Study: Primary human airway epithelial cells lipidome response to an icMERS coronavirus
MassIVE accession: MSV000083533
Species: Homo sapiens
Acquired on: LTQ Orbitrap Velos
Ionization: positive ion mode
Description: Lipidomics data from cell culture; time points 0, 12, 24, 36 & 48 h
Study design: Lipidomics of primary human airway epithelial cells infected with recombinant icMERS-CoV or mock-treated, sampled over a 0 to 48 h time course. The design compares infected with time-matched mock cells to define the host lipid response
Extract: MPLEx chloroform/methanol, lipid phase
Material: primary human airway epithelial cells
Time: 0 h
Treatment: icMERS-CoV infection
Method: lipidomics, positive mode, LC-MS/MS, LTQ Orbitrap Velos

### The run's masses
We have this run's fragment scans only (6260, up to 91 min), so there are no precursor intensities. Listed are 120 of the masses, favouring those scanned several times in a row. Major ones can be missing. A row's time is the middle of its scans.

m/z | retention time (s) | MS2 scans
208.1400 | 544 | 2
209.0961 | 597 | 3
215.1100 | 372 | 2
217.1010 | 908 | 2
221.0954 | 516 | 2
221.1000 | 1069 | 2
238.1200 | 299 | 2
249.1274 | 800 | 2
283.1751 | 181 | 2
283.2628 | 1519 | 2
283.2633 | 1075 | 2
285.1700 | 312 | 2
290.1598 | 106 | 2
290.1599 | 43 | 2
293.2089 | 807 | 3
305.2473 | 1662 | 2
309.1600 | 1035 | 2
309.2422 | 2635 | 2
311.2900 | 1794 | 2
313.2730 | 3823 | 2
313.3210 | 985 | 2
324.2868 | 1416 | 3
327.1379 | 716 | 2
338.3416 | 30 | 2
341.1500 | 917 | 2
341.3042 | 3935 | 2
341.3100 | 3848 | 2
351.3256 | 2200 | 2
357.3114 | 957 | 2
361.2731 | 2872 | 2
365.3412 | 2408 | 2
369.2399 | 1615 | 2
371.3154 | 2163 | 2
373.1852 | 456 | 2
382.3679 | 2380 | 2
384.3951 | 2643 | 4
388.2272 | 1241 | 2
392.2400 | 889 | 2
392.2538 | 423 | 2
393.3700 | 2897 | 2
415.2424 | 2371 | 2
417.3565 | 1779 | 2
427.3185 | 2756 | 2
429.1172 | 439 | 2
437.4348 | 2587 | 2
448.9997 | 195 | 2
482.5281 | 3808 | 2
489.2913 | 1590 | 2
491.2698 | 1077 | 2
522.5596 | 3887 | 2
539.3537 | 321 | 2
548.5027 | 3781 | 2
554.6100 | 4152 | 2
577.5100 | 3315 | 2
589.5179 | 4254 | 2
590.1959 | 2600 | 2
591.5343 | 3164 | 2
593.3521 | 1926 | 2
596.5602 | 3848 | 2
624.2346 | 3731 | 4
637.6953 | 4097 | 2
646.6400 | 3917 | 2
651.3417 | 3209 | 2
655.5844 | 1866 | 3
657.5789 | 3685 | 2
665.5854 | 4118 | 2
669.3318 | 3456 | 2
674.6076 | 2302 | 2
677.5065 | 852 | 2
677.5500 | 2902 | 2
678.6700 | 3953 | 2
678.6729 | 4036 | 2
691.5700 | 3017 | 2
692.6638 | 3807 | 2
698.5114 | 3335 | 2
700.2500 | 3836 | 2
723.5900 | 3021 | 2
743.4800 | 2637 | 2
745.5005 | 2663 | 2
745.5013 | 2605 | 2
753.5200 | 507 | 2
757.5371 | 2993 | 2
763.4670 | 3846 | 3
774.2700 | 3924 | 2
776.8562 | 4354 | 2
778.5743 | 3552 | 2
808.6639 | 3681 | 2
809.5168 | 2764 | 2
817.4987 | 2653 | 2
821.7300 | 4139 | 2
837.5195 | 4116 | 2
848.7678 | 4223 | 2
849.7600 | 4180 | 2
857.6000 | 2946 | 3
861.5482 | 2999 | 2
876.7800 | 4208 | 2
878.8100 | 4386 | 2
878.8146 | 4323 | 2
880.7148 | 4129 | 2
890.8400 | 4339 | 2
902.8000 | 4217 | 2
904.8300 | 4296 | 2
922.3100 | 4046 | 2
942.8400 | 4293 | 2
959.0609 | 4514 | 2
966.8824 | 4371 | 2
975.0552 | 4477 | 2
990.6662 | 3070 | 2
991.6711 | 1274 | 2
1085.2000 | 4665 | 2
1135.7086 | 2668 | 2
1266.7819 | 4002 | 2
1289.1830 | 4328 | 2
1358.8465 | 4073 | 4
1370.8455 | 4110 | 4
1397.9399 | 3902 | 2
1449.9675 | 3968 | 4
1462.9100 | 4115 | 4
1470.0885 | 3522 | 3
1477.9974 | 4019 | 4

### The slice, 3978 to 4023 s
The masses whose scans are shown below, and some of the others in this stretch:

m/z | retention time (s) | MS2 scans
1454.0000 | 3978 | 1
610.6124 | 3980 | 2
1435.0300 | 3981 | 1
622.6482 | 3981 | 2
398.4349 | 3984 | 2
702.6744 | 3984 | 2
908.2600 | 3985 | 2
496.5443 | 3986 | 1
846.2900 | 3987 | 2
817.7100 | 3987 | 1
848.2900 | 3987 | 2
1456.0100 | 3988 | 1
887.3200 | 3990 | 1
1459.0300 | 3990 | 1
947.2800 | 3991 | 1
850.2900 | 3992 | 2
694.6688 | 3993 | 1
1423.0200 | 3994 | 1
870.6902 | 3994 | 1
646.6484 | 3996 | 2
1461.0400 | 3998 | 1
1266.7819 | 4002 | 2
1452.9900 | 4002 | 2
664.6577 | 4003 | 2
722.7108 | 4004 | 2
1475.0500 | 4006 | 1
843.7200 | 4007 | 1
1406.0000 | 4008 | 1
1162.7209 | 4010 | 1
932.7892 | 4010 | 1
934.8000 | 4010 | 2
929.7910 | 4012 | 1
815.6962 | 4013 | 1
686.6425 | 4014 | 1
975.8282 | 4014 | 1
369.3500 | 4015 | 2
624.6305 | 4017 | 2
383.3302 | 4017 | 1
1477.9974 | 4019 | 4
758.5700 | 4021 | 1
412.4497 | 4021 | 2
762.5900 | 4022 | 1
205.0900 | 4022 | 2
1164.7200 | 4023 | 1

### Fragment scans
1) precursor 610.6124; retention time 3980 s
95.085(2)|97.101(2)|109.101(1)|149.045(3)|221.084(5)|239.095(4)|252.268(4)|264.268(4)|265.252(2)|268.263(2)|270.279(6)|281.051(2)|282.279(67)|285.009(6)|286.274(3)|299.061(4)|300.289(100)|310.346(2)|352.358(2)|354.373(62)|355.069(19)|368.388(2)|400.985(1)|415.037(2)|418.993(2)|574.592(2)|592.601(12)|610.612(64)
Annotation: Lipid Cer 39:0;O2 (C39H79NO3, [M+H]+); chains and positions are not fixed. Estimated probability 0.93.
Peak assignments: m/z 270.279 C17H36NO+ | m/z 282.279 C18H36NO+ | m/z 300.289 C18H38NO2+ | m/z 354.373 C23H48NO+ | m/z 592.601 C39H78NO2+ (loss of H2O) | m/z 610.612 C39H80NO3+ precursor

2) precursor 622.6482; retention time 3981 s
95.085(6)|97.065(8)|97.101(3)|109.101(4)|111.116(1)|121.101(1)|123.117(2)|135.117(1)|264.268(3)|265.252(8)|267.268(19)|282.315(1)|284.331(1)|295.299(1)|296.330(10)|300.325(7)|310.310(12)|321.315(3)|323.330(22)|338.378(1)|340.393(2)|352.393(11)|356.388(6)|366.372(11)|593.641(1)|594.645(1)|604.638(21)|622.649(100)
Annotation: Ion formula C41H84NO2+; adduct and structure open. Estimated probability 0.99.
Peak assignments: m/z 95.085 C7H11+ | m/z 97.065 C6H9O+ | m/z 97.101 C7H13+ | m/z 109.101 C8H13+ | m/z 111.116 C8H15+ | m/z 121.101 C9H13+ | m/z 123.117 C9H15+ | m/z 135.117 C10H15+ | m/z 264.268 C18H34N+ | m/z 265.252 C18H33O+ | m/z 267.268 C18H35O+ | m/z 282.315 C19H40N+ | m/z 284.331 C19H42N+ | m/z 295.299 C20H39O+ | m/z 296.330 C20H42N+ | m/z 300.325 C19H42NO+ | m/z 310.310 C20H40NO+ | m/z 321.315 C22H41O+ | m/z 323.330 C22H43O+ | m/z 338.378 C23H48N+ | m/z 340.393 C23H50N+ | m/z 352.393 C24H50N+ | m/z 356.388 C23H50NO+ | m/z 366.372 C24H48NO+ | m/z 604.638 C41H82NO+ (loss of H2O) | m/z 622.649 C41H84NO2+ precursor

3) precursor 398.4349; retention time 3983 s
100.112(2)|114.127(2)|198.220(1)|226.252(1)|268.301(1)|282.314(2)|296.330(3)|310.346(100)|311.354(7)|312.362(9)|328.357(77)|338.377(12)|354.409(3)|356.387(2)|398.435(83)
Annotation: Ion formula C26H56NO+; adduct and structure open. Estimated probability 0.99.
Peak assignments: m/z 310.346 C21H44N+ (loss of C5H12O) | m/z 312.362 C21H46N+ (loss of C5H10O) | m/z 328.357 C21H46NO+ (loss of C5H10) | m/z 338.377 C23H48N+ (loss of C3H8O) | m/z 398.435 C26H56NO+ precursor

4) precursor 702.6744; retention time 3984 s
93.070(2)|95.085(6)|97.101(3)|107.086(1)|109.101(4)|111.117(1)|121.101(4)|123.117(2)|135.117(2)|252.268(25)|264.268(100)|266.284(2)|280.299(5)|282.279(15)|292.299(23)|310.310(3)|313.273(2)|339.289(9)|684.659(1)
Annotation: The fragments point to ceramide: Cer 18:1;O2/28:2, C46H87NO3, [M+H]+.
Peak assignments: m/z 95.085 C7H11+ | m/z 252.268 C17H34N+ | m/z 264.268 C18H34N+ | m/z 280.299 C19H38N+ | m/z 282.279 C18H36NO+ | m/z 292.299 C20H38N+ | m/z 339.289 C21H39O3+

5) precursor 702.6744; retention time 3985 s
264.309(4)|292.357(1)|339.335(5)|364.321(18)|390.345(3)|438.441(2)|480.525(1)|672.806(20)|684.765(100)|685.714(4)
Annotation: Ion formula C46H88NO3+; adduct and structure open. A better scan would help confirm this. Some main peaks are unassigned, so the spectrum may be mixed.

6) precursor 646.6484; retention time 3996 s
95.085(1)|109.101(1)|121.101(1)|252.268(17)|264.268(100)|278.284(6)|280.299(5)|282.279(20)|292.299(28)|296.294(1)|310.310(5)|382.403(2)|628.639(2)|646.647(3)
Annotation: Cer 18:1;O2/25:0, C43H85NO3, [M+H-H2O]+; ceramide by its class-specific fragments. Double-bond positions are not determined.
Peak assignments: m/z 252.268 C17H34N+ | m/z 264.268 C18H34N+ | m/z 278.284 C19H36N+ | m/z 280.299 C19H38N+ | m/z 282.279 C18H36NO+ | m/z 292.299 C20H38N+ | m/z 310.310 C20H40NO+ | m/z 646.647 C43H84NO2+ precursor

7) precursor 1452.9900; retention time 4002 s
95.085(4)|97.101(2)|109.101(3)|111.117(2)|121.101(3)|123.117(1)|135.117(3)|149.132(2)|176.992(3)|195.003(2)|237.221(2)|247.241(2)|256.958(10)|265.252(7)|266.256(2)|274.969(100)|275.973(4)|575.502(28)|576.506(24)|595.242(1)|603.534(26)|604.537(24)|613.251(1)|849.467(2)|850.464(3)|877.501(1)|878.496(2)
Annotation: Tentatively the lipid CL 70:4 (C79H146O17P2, [M+Na]+). What was isolated is the M+1 isotope of that ion. Estimated probability 0.50.

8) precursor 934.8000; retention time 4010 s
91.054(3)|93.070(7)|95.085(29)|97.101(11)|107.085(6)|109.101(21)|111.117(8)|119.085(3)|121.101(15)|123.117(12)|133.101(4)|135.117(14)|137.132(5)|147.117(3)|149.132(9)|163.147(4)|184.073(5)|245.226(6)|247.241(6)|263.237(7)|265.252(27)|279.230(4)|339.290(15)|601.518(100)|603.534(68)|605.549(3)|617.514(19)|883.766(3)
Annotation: Ion C57H108NO8+, likely [M+NH4]+ of C57H104O8; structure open. Estimated probability 0.94. Likely class: Glycerolipids.
Peak assignments: m/z 93.070 C7H9+ | m/z 95.085 C7H11+ | m/z 97.101 C7H13+ | m/z 107.085 C8H11+ | m/z 109.101 C8H13+ | m/z 111.117 C8H15+ | m/z 121.101 C9H13+ | m/z 123.117 C9H15+ | m/z 135.117 C10H15+ | m/z 137.132 C10H17+ | m/z 149.132 C11H17+ | m/z 245.226 C18H29+ | m/z 247.241 C18H31+ | m/z 263.237 C18H31O+ | m/z 265.252 C18H33O+ | m/z 339.290 C21H39O3+ | m/z 601.518 C39H69O4+ | m/z 603.534 C39H71O4+ | m/z 617.514 C39H69O5+

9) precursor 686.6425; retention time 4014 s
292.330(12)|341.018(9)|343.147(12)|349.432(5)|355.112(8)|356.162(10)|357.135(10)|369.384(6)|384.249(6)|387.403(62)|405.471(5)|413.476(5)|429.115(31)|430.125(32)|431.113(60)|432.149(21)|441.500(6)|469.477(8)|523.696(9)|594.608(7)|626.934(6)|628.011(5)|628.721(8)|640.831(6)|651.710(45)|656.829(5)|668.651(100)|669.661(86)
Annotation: Best ion formula, uncertain: C45H84NO3+. A better scan would help confirm this. Some main peaks are unassigned, so the spectrum may be mixed.

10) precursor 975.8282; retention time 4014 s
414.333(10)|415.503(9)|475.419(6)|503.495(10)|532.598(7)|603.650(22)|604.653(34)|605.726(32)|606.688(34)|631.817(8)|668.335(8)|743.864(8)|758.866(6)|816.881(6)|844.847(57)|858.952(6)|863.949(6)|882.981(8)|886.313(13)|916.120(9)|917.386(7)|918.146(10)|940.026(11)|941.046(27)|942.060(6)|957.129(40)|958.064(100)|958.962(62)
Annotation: Best ion formula, uncertain: C59H111N2O8+. Another ion of the same compound would help confirm this.

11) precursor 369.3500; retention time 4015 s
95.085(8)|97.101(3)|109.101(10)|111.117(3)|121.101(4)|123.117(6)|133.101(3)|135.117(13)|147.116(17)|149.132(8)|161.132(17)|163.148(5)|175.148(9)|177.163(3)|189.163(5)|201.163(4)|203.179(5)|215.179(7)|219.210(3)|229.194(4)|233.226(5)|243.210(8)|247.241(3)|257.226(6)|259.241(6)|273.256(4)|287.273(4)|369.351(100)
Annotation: Ion formula C27H45+; adduct and structure open. Estimated probability 1.00. Likely class: Steroids and steroid derivatives.
Peak assignments: m/z 95.085 C7H11+ | m/z 97.101 C7H13+ | m/z 109.101 C8H13+ | m/z 111.117 C8H15+ | m/z 121.101 C9H13+ | m/z 123.117 C9H15+ | m/z 133.101 C10H13+ | m/z 135.117 C10H15+ | m/z 147.116 C11H15+ | m/z 149.132 C11H17+ | m/z 161.132 C12H17+ | m/z 163.148 C12H19+ | m/z 175.148 C13H19+ | m/z 177.163 C13H21+ | m/z 189.163 C14H21+ | m/z 201.163 C15H21+ | m/z 203.179 C15H23+ | m/z 215.179 C16H23+ | m/z 219.210 C16H27+ | m/z 229.194 C17H25+ | m/z 233.226 C17H29+ | m/z 243.210 C18H27+ | m/z 247.241 C18H31+ | m/z 257.226 C19H29+ | m/z 259.241 C19H31+ | m/z 273.256 C20H33+ (loss of C7H12) | m/z 287.273 C21H35+ (loss of C6H10) | m/z 369.351 C27H45+ precursor

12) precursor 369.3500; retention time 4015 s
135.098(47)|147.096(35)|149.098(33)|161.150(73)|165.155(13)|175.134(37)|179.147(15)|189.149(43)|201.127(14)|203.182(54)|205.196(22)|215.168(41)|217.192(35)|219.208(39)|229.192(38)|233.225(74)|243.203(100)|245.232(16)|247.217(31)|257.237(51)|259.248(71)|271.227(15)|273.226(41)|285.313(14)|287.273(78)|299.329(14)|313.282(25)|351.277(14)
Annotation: Ion formula C27H45+; adduct and structure open. A better scan would help confirm this. Some main peaks are unassigned, so the spectrum may be mixed.

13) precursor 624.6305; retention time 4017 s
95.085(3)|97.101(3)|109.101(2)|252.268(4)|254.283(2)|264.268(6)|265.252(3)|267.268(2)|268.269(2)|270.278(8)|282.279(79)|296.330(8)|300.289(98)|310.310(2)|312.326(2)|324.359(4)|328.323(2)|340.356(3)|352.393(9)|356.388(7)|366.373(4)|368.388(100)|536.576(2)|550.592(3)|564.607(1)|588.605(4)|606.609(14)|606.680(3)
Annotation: Likely the lipid Cer 40:0;O2 (C40H81NO3, [M+H]+). Estimated probability 0.89.
Peak assignments: m/z 252.268 C17H34N+ | m/z 264.268 C18H34N+ | m/z 270.278 C17H36NO+ | m/z 282.279 C18H36NO+ | m/z 296.330 C20H42N+ | m/z 300.289 C18H38NO2+ | m/z 352.393 C24H50N+ | m/z 356.388 C23H50NO+ | m/z 368.388 C24H50NO+ | m/z 588.605 C40H78NO+ (loss of 2 H2O)

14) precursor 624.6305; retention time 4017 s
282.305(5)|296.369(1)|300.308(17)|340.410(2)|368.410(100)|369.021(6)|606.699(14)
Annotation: Ion formula C40H82NO3+; adduct and structure open. A better scan would help confirm this.

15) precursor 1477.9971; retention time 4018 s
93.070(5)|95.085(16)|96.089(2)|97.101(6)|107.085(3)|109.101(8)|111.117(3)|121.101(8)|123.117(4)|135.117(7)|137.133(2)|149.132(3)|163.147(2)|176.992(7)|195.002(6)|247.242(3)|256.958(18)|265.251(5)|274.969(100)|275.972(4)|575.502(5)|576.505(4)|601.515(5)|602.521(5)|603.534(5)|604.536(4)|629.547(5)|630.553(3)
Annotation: Tentatively the lipid CL 72:5 (C81H148O17P2, [M+Na]+). A better scan would help confirm this. Estimated probability 0.54.
Peak assignments: m/z 93.070 C7H9+ | m/z 95.085 C7H11+ | m/z 97.101 C7H13+ | m/z 109.101 C8H13+ | m/z 121.101 C9H13+ | m/z 123.117 C9H15+ | m/z 135.117 C10H15+ | m/z 176.992 C3H7NaO5P+ | m/z 195.002 C3H9NaO6P+ | m/z 256.958 C3H8NaO8P2+ | m/z 274.969 C3H10NaO9P2+

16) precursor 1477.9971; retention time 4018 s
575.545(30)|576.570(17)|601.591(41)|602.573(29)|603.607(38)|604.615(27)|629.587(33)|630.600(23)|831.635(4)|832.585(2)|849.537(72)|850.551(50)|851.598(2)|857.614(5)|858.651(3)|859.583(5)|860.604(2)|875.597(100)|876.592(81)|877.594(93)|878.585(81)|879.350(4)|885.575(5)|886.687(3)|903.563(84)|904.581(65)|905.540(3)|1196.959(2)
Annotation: Best ion formula, uncertain: C81H148NaO17P2+. A better scan would help confirm this. Some main peaks are unassigned, so the spectrum may be mixed.

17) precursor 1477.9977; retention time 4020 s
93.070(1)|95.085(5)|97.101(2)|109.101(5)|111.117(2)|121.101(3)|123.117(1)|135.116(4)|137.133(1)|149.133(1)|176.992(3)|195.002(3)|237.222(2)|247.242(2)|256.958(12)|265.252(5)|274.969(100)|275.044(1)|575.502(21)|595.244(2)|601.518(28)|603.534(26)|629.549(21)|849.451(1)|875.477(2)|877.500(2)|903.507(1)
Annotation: Tentatively the lipid CL 72:5 (C81H148O17P2, [M+Na]+). Estimated probability 0.57.
Peak assignments: m/z 95.085 C7H11+ | m/z 109.101 C8H13+ | m/z 256.958 C3H8NaO8P2+ | m/z 265.252 C18H33O+ | m/z 274.969 C3H10NaO9P2+

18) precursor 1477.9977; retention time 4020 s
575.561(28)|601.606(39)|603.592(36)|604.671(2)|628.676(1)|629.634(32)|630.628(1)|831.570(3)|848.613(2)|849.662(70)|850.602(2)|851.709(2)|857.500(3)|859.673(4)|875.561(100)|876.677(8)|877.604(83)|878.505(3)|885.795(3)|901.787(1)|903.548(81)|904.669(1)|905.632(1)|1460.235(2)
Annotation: Best ion formula, uncertain: C81H148NaO17P2+. A better scan would help confirm this. Some main peaks are unassigned, so the spectrum may be mixed.

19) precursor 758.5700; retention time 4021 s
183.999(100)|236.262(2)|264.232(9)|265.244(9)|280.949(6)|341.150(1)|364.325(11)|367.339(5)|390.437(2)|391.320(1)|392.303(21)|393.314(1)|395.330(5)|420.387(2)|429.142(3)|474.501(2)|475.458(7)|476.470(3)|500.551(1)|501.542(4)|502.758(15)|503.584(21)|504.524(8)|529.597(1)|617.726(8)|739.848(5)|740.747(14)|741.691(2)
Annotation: Best ion formula, uncertain: C42H81NO8P+.

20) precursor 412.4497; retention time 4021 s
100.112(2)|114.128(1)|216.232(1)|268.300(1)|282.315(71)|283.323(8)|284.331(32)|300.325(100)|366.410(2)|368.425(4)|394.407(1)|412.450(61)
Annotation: Ion C27H58NO+, likely [M]+ of C27H58NO; structure open. Estimated probability 0.92. Likely class: Organonitrogen compounds.
Peak assignments: m/z 282.315 C19H40N+ | m/z 284.331 C19H42N+ | m/z 300.325 C19H42NO+ | m/z 412.450 C27H58NO+ precursor

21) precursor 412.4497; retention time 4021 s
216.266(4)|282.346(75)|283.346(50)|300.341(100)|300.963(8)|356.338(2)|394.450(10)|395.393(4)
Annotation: Ion formula C27H58NO+; adduct and structure open. A better scan would help confirm this. Some main peaks are unassigned, so the spectrum may be mixed.

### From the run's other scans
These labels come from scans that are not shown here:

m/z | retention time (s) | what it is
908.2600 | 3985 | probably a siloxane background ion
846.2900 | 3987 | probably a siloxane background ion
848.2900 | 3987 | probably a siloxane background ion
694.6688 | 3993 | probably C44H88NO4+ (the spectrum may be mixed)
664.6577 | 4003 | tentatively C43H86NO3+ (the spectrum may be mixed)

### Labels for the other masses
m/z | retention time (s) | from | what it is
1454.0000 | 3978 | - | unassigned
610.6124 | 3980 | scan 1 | Cer 39:0;O2, C39H79NO3 [M+H]+
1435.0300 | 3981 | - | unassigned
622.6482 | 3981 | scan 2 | C41H84NO2+
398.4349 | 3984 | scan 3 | C26H56NO+
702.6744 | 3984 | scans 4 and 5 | Cer 18:1;O2/28:2, C46H87NO3 [M+H]+
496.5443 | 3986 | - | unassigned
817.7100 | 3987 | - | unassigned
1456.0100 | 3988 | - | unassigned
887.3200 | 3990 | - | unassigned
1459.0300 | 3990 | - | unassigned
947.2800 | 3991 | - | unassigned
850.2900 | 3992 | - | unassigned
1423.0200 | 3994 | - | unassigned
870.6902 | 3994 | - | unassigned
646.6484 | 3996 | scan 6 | Cer 18:1;O2/25:0, C43H85NO3 [M+H-H2O]+
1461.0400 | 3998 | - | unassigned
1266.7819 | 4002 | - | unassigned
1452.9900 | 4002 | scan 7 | perhaps an isotope peak of C79H146NaO17P2+
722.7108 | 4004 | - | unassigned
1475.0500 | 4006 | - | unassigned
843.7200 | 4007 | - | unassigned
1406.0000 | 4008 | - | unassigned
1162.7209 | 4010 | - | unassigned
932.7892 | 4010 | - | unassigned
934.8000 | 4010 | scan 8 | probably C57H104O8 [M+NH4]+
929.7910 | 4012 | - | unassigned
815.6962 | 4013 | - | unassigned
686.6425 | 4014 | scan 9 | tentatively C45H84NO3+ (the spectrum may be mixed)
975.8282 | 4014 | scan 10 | tentatively C59H111N2O8+
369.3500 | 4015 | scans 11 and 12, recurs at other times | C27H45+ (perhaps background, or a peak's tail)
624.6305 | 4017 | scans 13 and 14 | likely Cer 40:0;O2, C40H81NO3 [M+H]+
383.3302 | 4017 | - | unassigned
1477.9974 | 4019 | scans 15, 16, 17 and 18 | tentatively CL 72:5, C81H148O17P2 [M+Na]+
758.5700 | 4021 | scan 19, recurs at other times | tentatively C42H81NO8P+ (perhaps background, or a peak's tail)
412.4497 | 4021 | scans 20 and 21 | probably C27H58NO [M]+
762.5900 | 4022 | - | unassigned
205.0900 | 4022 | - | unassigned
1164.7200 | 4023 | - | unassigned